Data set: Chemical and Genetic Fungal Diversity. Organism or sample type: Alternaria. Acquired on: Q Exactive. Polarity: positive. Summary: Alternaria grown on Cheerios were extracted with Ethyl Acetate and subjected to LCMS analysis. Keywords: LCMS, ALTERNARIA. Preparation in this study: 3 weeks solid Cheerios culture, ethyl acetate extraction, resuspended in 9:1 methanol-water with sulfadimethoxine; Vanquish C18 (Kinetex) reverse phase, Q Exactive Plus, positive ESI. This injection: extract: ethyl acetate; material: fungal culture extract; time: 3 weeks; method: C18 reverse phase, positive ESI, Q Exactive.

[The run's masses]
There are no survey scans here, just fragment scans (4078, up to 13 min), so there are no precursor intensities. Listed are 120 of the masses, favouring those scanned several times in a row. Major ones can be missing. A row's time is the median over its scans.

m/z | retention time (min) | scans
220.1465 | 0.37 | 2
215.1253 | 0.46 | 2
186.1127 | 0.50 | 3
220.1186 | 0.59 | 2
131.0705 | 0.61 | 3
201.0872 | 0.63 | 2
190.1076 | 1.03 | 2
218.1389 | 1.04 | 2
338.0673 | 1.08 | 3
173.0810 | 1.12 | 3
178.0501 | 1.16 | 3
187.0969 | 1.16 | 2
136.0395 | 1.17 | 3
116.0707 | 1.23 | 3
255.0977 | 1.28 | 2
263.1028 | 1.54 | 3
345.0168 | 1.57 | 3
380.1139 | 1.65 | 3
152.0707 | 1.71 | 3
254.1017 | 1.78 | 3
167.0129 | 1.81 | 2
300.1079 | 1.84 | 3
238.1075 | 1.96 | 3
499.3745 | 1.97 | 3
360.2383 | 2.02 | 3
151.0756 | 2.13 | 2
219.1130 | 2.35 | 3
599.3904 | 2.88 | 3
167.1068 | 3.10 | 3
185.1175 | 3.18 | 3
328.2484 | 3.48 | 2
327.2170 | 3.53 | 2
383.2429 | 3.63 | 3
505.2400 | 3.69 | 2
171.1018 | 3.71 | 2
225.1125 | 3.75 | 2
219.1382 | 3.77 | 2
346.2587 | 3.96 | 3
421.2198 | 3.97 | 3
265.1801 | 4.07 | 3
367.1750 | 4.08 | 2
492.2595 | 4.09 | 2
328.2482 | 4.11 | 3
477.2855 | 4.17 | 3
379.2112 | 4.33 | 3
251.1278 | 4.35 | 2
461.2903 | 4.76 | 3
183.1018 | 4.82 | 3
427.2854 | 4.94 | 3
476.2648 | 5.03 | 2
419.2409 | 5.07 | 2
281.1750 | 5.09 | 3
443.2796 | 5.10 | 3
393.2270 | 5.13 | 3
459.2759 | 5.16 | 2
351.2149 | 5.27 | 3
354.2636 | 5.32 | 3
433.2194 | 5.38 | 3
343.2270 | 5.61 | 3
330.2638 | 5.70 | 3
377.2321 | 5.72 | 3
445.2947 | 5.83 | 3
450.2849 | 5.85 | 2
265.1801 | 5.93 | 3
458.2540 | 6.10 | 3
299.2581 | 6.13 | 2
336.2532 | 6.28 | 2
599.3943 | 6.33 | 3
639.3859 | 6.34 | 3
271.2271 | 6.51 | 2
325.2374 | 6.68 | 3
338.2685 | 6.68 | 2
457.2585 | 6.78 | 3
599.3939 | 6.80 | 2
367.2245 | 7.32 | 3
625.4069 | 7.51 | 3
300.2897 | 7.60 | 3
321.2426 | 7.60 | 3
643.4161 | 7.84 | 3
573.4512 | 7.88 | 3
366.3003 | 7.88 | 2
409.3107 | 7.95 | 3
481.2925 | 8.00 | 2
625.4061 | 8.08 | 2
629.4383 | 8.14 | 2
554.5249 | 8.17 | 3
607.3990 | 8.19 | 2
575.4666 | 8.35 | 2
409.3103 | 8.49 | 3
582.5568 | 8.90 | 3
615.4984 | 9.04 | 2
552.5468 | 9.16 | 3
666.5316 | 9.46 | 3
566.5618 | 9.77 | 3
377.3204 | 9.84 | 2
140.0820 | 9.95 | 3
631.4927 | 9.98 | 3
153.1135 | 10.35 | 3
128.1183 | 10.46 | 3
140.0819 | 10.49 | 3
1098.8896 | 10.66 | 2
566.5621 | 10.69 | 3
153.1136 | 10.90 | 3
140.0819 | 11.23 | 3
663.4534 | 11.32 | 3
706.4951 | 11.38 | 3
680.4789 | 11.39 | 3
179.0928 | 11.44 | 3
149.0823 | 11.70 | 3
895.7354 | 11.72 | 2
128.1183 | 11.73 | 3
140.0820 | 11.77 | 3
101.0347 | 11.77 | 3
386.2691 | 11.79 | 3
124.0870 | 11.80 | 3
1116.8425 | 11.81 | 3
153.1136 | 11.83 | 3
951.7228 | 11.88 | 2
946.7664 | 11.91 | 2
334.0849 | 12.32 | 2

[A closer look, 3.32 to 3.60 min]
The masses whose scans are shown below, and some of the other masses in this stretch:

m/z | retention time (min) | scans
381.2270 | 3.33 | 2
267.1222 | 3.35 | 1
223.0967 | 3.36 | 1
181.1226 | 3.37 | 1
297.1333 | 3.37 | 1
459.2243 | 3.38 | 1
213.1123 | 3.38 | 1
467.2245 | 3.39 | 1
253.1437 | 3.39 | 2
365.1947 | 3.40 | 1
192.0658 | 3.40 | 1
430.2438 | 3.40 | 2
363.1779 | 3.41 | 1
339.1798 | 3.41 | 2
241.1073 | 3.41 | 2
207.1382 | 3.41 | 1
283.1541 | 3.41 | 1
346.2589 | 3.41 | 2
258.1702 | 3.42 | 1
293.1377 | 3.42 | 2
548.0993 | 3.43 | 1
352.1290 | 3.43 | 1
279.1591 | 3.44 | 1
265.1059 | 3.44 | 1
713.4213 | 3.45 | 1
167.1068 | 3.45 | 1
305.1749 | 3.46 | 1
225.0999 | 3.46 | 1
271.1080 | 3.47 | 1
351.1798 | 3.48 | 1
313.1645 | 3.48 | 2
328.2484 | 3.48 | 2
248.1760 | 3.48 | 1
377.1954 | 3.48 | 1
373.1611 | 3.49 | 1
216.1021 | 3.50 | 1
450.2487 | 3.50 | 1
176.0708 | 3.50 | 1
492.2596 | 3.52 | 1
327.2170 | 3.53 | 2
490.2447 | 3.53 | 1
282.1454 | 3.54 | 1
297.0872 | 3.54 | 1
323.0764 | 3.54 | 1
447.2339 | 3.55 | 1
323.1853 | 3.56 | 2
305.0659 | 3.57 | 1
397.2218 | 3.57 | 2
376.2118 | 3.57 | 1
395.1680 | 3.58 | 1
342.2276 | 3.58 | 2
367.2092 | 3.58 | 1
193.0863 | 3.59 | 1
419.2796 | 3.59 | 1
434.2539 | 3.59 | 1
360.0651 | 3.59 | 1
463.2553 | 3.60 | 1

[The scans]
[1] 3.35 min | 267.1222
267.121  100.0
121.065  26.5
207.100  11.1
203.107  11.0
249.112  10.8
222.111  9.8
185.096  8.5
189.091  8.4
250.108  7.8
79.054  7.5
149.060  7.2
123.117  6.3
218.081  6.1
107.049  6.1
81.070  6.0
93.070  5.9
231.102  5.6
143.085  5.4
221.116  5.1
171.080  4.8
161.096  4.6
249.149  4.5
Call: Neutral losses: H2O to 249.112, C2H4O2 to 207.100, CH2O2 + H2O to 203.107, C6H10O4 to 121.065. Small ions: 143.085 C11H11+, 123.117 C9H15+, 121.065 C8H9O+, 107.049 C7H7O+, 93.070 C7H9+, 81.070 C6H9+, 79.054 C6H7+.

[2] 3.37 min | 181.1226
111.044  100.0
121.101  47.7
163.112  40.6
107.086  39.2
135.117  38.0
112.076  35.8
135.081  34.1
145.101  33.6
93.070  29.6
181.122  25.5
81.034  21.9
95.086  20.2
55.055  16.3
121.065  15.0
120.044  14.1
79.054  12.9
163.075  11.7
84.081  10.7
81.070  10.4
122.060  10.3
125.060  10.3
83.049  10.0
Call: Neutral losses: H2O to 163.112, 2 H2O to 145.101, CH2O2 to 135.117, C2H6O to 135.081. Small ions: 163.112 C11H15O+, 135.117 C10H15+, 135.081 C9H11O+, 125.060 C7H9O2+, 122.060 C7H8NO+, 121.065 C8H9O+, 112.076 C6H10NO+, 111.044 C6H7O2+, 107.086 C8H11+, 95.086 C7H11+, 93.070 C7H9+, 83.049 C5H7O+, 81.070 C6H9+, 81.034 C5H5O+, 79.054 C6H7+, 55.055 C4H7+.

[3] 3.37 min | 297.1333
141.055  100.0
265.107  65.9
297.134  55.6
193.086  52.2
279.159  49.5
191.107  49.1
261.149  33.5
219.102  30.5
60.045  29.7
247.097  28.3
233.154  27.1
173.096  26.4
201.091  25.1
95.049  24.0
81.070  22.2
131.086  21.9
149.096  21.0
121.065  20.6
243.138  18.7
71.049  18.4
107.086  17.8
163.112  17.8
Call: Ion C15H21O6+, likely [M+H]+ of C15H20O6; structure open.
Peak formulas, by exact mass:
- 297.134 = precursor
- 265.107 = C14H17O5+
- 247.097 = C14H15O4+
- 219.102 = C13H15O3+
- 201.091 = C13H13O2+
- 193.086 = C11H13O3+
- 191.107 = C12H15O2+
- 173.096 = C12H13O+
- 163.112 = C11H15O+
- 149.096 = C10H13O+
- 141.055 = C7H9O3+
- 131.086 = C10H11+
- 121.065 = C8H9O+
- 107.086 = C8H11+
- 95.049 = C6H7O+
- 81.070 = C6H9+
- 71.049 = C4H7O+

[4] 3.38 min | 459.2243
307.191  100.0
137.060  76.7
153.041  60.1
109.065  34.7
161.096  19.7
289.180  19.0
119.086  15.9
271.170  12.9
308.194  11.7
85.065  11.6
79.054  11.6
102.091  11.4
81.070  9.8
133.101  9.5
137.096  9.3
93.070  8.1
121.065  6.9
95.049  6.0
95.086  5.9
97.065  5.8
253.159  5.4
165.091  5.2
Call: Small ions: 137.096 C9H13O+, 137.060 C8H9O2+, 121.065 C8H9O+, 119.086 C9H11+, 109.065 C7H9O+, 102.091 C5H12NO+, 97.065 C6H9O+, 95.086 C7H11+, 95.049 C6H7O+, 93.070 C7H9+, 85.065 C5H9O+, 81.070 C6H9+, 79.054 C6H7+. Tentative formulas, best first: C23H31N4O6+, score 0.50.

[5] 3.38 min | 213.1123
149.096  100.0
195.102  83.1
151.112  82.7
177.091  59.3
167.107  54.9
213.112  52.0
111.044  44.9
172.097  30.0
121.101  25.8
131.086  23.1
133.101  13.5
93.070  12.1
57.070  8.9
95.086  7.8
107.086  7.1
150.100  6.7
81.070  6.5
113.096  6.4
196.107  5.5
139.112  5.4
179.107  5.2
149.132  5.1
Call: Ion C11H17O4+, likely [M+H]+ of C11H16O4; structure open. A better scan would help confirm this.
Peak formulas, by exact mass:
- 213.112 = precursor
- 195.102 = C11H15O3+
- 177.091 = C11H13O2+
- 167.107 = C10H15O2+
- 151.112 = C10H15O+
- 149.096 = C10H13O+
- 139.112 = C9H15O+
- 131.086 = C10H11+
- 113.096 = C7H13O+
- 111.044 = C6H7O2+
- 107.086 = C8H11+
- 95.086 = C7H11+
- 93.070 = C7H9+
- 81.070 = C6H9+
- 57.070 = C4H9+

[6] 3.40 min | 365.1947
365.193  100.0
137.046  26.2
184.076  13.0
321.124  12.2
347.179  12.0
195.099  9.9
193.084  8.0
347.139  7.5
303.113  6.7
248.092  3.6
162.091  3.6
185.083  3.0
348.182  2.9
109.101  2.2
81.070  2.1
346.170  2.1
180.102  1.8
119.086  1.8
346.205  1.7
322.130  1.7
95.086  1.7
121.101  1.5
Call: Small ions: 137.046 C5H5N4O+, 119.086 C9H11+, 109.101 C8H13+, 95.086 C7H11+, 81.070 C6H9+.

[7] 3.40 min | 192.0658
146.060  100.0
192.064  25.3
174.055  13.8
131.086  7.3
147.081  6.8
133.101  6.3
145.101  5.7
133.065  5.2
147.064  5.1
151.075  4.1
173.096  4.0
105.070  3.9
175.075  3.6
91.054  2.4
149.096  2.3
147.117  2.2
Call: Ion formula C10H10NO3+; adduct and structure open. A better scan would help confirm this.
Peak formulas, by exact mass:
- 192.064 = precursor
- 174.055 = C10H8NO2+
- 146.060 = C9H8NO+
- 133.065 = C9H9O+

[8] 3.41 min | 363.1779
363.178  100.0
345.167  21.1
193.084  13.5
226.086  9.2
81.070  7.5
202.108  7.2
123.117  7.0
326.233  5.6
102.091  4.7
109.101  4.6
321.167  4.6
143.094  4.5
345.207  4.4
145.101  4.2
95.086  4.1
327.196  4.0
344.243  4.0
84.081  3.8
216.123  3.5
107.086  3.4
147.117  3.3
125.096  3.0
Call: Neutral losses: H2O to 345.167, C2H2O to 321.167. Small ions: 147.117 C11H15+, 145.101 C11H13+, 125.096 C8H13O+, 123.117 C9H15+, 109.101 C8H13+, 107.086 C8H11+, 102.091 C5H12NO+, 95.086 C7H11+, 84.081 C5H10N+, 81.070 C6H9+.

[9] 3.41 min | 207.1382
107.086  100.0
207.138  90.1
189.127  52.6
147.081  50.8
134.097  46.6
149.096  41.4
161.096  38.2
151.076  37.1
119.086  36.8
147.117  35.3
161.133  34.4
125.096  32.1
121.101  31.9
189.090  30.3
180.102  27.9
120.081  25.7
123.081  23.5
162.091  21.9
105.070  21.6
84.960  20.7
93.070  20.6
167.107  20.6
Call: Neutral losses: H2O to 189.127, C2H6O to 161.096, C4H8 to 151.076, C2H4O2 to 147.117. Tentative formulas, best first: C13H19O2+, score 0.90. Under C13H19O2+: fragment formulas: 189.127 C13H17O+, 167.107 C10H15O2+, 161.133 C12H17+, 161.096 C11H13O+, 151.076 C9H11O2+, 149.096 C10H13O+, 147.117 C11H15+, 147.081 C10H11O+, 125.096 C8H13O+, 123.081 C8H11O+, 119.086 C9H11+, 107.086 C8H11+, 105.070 C8H9+, 93.070 C7H9+.

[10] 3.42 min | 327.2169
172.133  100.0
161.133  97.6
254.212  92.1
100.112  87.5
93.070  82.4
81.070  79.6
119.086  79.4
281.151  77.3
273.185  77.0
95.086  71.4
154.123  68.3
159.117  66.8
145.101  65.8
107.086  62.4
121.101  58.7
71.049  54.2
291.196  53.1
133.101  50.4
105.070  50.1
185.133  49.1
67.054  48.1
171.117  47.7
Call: Ion C18H31O5+, likely [M+H]+ of C18H30O5; structure open. A better scan would help confirm this.
Peak formulas, by exact mass:
- 291.196 = C18H27O3+
- 273.185 = C18H25O2+
- 171.117 = C13H15+
- 161.133 = C12H17+
- 159.117 = C12H15+
- 145.101 = C11H13+
- 119.086 = C9H11+
- 107.086 = C8H11+
- 105.070 = C8H9+
- 95.086 = C7H11+
- 93.070 = C7H9+
- 81.070 = C6H9+
- 71.049 = C4H7O+
- 67.054 = C5H7+

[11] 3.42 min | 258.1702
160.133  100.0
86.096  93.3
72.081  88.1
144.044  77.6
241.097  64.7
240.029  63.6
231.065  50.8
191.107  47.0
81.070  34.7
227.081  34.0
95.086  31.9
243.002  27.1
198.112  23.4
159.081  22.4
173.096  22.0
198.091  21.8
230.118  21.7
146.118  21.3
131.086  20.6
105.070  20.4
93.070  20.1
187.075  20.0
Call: Ion formula probably C13H24NO4+.
Peak formulas, by exact mass:
- 198.112 = C10H16NO3+
- 191.107 = C12H15O2+
- 173.096 = C12H13O+
- 160.133 = C8H18NO2+
- 159.081 = C11H11O+
- 131.086 = C10H11+
- 105.070 = C8H9+
- 95.086 = C7H11+
- 93.070 = C7H9+
- 81.070 = C6H9+

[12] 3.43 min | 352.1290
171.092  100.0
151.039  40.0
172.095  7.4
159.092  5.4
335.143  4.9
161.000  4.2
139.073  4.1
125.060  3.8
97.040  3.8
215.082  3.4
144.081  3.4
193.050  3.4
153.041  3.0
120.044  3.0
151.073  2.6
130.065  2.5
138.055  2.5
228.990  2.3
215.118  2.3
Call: Ion formula probably C19H18N3O4+.
Peak formulas, by exact mass:
- 171.092 = C11H11N2+
- 159.092 = C10H11N2+
- 151.039 = C8H7O3+

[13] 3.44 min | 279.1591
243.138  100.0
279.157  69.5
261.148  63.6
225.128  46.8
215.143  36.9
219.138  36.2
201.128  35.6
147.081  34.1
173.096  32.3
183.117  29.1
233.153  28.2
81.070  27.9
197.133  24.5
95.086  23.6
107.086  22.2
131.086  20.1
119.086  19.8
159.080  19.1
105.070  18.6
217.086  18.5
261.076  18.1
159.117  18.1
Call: Neutral losses: H2O to 261.148, 2 H2O to 243.138, 3 H2O to 225.128, CH2O2 + H2O to 215.143. Small ions: 159.117 C12H15+, 131.086 C10H11+, 119.086 C9H11+, 107.086 C8H11+, 105.070 C8H9+, 95.086 C7H11+, 81.070 C6H9+.

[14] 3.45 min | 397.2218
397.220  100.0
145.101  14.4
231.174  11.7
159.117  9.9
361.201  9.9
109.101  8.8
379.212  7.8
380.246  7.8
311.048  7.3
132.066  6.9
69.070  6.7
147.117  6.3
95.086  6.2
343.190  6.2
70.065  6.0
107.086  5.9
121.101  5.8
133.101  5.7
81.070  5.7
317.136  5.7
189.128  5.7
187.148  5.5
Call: Neutral losses: H2O to 379.212, 2 H2O to 361.201, 3 H2O to 343.190. Small ions: 159.117 C12H15+, 147.117 C11H15+, 145.101 C11H13+, 132.066 C5H10NO3+, 109.101 C8H13+, 107.086 C8H11+, 95.086 C7H11+, 81.070 C6H9+, 70.065 C4H8N+, 69.070 C5H9+.

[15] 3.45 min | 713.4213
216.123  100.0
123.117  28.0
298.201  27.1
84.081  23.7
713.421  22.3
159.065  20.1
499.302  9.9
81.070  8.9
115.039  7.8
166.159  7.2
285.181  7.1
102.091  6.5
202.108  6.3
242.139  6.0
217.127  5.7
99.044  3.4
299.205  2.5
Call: Ion formula probably C36H61N2O12+.
Peak formulas, by exact mass:
- 713.421 = precursor
- 499.302 = C25H43N2O8+
- 298.201 = C16H28NO4+
- 285.181 = C14H25N2O4+
- 242.139 = C12H20NO4+
- 216.123 = C10H18NO4+
- 202.108 = C9H16NO4+
- 166.159 = C11H20N+
- 159.065 = C7H11O4+
- 123.117 = C9H15+
- 115.039 = C5H7O3+
- 102.091 = C5H12NO+
- 84.081 = C5H10N+
- 81.070 = C6H9+

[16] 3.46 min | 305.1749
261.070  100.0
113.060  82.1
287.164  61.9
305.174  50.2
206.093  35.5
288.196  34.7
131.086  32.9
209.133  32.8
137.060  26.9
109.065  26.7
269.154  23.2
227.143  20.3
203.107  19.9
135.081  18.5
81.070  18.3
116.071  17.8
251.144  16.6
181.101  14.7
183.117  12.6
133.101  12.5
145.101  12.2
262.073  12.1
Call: Ion formula C18H25O4+; adduct and structure open.
Peak formulas, by exact mass:
- 305.174 = precursor
- 287.164 = C18H23O3+
- 269.154 = C18H21O2+
- 251.144 = C18H19O+
- 227.143 = C16H19O+
- 209.133 = C16H17+
- 203.107 = C13H15O2+
- 183.117 = C14H15+
- 145.101 = C11H13+
- 137.060 = C8H9O2+
- 135.081 = C9H11O+
- 131.086 = C10H11+
- 113.060 = C6H9O2+
- 109.065 = C7H9O+
- 81.070 = C6H9+
Possible structures for C18H24O4 [M+H]+ (probability):
- 0.38 Latanoprost intermediate, O=C1CC2C(CC(O)C2CCC(O)CCc2ccccc2)O1
- 0.04 CC(C(=O)O)=C1C(=O)CC2C1(C)CCC1CC(=O)CCC12C
- 0.58 none of these

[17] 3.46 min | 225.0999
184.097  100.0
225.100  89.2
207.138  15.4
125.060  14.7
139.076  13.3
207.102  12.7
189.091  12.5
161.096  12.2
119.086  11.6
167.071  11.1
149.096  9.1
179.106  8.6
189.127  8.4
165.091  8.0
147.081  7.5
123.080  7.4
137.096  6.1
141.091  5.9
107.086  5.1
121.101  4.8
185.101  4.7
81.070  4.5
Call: Small ions: 167.071 C9H11O3+, 149.096 C10H13O+, 123.080 C8H11O+, 119.086 C9H11+, 107.086 C8H11+.

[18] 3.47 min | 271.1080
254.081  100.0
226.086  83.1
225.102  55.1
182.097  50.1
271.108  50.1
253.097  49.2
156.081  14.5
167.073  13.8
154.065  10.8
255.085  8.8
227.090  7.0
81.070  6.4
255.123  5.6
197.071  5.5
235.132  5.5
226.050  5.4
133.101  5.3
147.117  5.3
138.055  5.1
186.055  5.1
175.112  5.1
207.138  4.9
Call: Ion formula C15H15N2O3+; adduct and structure open.
Peak formulas, by exact mass:
- 271.108 = precursor
- 254.081 = C15H12NO3+
- 253.097 = C15H13N2O2+
- 226.086 = C14H12NO2+
- 226.050 = C13H8NO3+
- 225.102 = C14H13N2O+
- 197.071 = C12H9N2O+
- 186.055 = C11H8NO2+
- 182.097 = C13H12N+
- 175.112 = C12H15O+
- 167.073 = C12H9N+•
- 156.081 = C11H10N+
- 154.065 = C11H8N+
- 138.055 = C7H8NO2+
- 81.070 = C6H9+

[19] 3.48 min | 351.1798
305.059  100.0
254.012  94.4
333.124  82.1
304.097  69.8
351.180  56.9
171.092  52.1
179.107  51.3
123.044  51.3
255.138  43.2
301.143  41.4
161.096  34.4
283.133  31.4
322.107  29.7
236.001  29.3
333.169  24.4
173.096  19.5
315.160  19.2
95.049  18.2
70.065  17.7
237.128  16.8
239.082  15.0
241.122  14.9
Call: Neutral losses: H2O to 333.169, 2 H2O to 315.160. Small ions: 171.092 C11H11N2+, 123.044 C7H7O2+, 95.049 C6H7O+, 70.065 C4H8N+.

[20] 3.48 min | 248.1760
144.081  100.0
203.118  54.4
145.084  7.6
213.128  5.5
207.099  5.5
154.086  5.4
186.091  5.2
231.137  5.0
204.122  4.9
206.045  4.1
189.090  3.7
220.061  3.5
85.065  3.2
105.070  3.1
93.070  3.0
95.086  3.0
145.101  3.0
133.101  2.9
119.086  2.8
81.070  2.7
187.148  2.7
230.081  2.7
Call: [M+NH4]+ of C14H18N2O; a weak lead is tryptamine-C4:0, CCCC(=O)NCCc1c[nH]c2ccccc12 or something close to it. Likely class: Indoles and derivatives.
Peak formulas, by exact mass:
- 203.118 = C12H15N2O+
- 144.081 = C10H10N+
Possible structures for C14H18N2O [M+NH4]+ (probability):
- 0.18 tryptamine-C4:0, CCCC(=O)NCCc1c[nH]c2ccccc12
- 0.82 none of these

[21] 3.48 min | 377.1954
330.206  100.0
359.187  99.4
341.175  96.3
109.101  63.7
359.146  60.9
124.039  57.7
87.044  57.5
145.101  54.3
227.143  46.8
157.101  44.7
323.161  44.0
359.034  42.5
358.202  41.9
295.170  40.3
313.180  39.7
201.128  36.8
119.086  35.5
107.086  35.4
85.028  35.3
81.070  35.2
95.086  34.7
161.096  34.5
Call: Ion C21H29O6+, likely [M+H]+ of C21H28O6; structure open. A better scan would help confirm this.
Peak formulas, by exact mass:
- 341.175 = C21H25O4+
- 313.180 = C20H25O3+
- 295.170 = C20H23O2+
- 227.143 = C16H19O+
- 201.128 = C14H17O+
- 161.096 = C11H13O+
- 157.101 = C12H13+
- 145.101 = C11H13+
- 119.086 = C9H11+
- 109.101 = C8H13+
- 107.086 = C8H11+
- 95.086 = C7H11+
- 87.044 = C4H7O2+
- 85.028 = C4H5O2+
- 81.070 = C6H9+
Possible structures for C21H28O6 [M+H]+ (probability):
- 0.09 CC12OC=C3CCC4C(C(=O)OC(CO1)C32)C(O)C=C1CC(O)CCC14C
- 0.05 CC12CCC(O)CC1=CCC1C(=O)OC3COC4(C)OC=C(CCC12)C34O
- 0.86 none of these

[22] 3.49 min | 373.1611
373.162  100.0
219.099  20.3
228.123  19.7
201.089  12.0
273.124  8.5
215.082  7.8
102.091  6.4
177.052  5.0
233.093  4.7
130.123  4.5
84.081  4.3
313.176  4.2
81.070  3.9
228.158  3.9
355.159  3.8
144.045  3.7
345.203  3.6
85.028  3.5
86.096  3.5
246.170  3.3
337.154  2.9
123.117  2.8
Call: Small ions: 130.123 C7H16NO+, 123.117 C9H15+, 102.091 C5H12NO+, 86.096 C5H12N+, 85.028 C4H5O2+, 84.081 C5H10N+, 81.070 C6H9+.

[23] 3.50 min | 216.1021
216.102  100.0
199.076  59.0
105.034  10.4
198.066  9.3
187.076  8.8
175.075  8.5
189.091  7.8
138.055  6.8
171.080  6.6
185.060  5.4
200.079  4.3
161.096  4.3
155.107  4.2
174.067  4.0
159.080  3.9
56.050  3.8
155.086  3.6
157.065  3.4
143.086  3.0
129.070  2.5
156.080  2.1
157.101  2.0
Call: Ion C13H14NO2+, likely [M+H]+ of C13H13NO2; structure open.
Peak formulas, by exact mass:
- 216.102 = precursor
- 199.076 = C13H11O2+
- 189.091 = C12H13O2+
- 187.076 = C12H11O2+
- 185.060 = C12H9O2+
- 175.075 = C11H11O2+
- 171.080 = C12H11O+
- 161.096 = C11H13O+
- 159.080 = C11H11O+
- 157.065 = C11H9O+
- 155.086 = C12H11+
- 143.086 = C11H11+
- 138.055 = C7H8NO2+
- 129.070 = C10H9+
- 105.034 = C7H5O+
- 56.050 = C3H6N+

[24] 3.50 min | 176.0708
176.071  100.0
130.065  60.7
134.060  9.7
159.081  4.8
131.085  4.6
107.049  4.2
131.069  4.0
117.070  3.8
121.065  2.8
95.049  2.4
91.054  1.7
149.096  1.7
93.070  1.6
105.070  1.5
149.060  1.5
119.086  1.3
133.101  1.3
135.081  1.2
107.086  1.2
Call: [M+H]+ of C10H9NO2, probably Indole-3-acetic acid, O=C(O)Cc1c[nH]c2ccccc12. Likely class: Indoles and derivatives.
Peak formulas, by exact mass:
- 176.071 = precursor
- 134.060 = C8H8NO+
- 130.065 = C9H8N+ indolylmethyl (quinolinium)
- 121.065 = C8H9O+
- 117.070 = C9H9+
- 107.049 = C7H7O+
Possible structures for C10H9NO2 [M+H]+ (probability):
- 0.72 Indole-3-acetic acid, O=C(O)Cc1c[nH]c2ccccc12
- 0.28 none of these

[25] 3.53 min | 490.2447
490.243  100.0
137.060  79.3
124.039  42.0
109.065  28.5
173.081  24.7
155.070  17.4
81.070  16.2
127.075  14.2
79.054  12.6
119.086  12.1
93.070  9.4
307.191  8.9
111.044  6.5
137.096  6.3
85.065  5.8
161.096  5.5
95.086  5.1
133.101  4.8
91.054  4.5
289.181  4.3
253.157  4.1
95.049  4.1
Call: Small ions: 173.081 C8H13O4+, 155.070 C8H11O3+, 137.096 C9H13O+, 137.060 C8H9O2+, 127.075 C7H11O2+, 124.039 C6H6NO2+, 119.086 C9H11+, 111.044 C6H7O2+, 109.065 C7H9O+, 95.086 C7H11+, 95.049 C6H7O+, 93.070 C7H9+, 91.054 C7H7+, 85.065 C5H9O+, 81.070 C6H9+, 79.054 C6H7+. Tentative formulas, best first: C26H36NO8+, score 0.41.

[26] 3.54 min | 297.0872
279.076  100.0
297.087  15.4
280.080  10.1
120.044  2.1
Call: Ion C16H13N2O4+, likely [M+H]+ of C16H12N2O4; structure open.
Peak formulas, by exact mass:
- 297.087 = precursor
- 279.076 = C16H11N2O3+
Possible structures for C16H12N2O4 [M+H]+ (probability):
- 0.13 3-hydroxy-3-(3-hydroxy-2-oxo-1H-indol-3-yl)-1H-indol-2-one, O=C1Nc2ccccc2C1(O)C1(O)C(=O)Nc2ccccc21
- 0.87 none of these

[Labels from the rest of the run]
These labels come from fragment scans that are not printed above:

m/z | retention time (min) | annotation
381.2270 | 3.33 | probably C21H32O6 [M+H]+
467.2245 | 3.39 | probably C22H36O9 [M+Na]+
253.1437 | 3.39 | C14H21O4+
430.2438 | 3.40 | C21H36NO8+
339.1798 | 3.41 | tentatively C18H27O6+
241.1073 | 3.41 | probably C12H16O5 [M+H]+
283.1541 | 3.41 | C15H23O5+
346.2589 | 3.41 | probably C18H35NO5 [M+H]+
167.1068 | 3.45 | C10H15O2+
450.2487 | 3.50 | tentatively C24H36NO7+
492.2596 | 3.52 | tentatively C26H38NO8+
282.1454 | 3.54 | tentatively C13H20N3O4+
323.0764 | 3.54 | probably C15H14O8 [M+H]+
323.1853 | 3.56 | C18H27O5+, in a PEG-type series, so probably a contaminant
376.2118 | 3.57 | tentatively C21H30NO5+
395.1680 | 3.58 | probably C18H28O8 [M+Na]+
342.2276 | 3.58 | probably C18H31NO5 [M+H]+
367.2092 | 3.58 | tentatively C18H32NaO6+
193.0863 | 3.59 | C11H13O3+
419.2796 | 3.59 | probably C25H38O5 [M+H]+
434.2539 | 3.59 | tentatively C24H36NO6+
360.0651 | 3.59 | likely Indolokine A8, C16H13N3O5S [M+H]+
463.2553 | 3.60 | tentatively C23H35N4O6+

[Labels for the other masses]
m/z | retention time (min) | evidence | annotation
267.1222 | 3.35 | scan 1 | no label
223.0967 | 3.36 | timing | probably [M+H-H2O]+ of the molecule that gives 241.1073 (C12H16O5)
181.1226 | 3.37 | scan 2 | no label
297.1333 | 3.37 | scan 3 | probably C15H20O6 [M+H]+
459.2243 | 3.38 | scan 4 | no label
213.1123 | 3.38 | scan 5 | probably C11H16O4 [M+H]+
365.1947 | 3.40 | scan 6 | no label
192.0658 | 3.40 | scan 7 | probably C10H10NO3+
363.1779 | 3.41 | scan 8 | no label
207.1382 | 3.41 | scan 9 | no label
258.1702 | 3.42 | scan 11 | tentatively C13H24NO4+
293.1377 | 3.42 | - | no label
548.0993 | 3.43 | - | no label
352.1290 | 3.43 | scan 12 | tentatively C19H18N3O4+
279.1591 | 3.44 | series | likely an ethoxylated polymer, one of a series with steps of C2H4O
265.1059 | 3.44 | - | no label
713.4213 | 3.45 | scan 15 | tentatively C36H61N2O12+
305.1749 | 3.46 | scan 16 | C18H25O4+
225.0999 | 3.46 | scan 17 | no label
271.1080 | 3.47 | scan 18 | C15H15N2O3+
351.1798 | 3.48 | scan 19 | no label
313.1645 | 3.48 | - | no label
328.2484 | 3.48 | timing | probably [M+H-H2O]+ of the molecule that gives 346.2589 (C18H35NO5)
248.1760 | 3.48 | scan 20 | tentatively tryptamine-C4:0 or an isomer, C14H18N2O [M+NH4]+
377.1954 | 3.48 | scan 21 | probably C21H28O6 [M+H]+
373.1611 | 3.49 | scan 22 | no label
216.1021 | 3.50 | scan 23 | probably C13H13NO2 [M+H]+
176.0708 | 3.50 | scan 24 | likely Indole-3-acetic acid, C10H9NO2 [M+H]+
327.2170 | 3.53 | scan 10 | probably C18H30O5 [M+H]+
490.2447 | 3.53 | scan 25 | no label
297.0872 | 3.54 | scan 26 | probably C16H12N2O4 [M+H]+
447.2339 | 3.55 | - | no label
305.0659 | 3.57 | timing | probably [M+H-H2O]+ of the molecule that gives 323.0764 (C15H14O8)
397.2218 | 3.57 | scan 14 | no label

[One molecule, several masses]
- At 3.41 min, 2 masses probably come from one molecule, C12H16O5: 241.1073 [M+H]+ and 223.0967 [M+H-H2O]+.
- At 3.41 min, 2 masses probably come from one molecule, C18H35NO5: 346.2589 [M+H]+ and 328.2484 [M+H-H2O]+.
- At 3.54 min, 2 masses probably come from one molecule, C15H14O8: 323.0764 [M+H]+ and 305.0659 [M+H-H2O]+.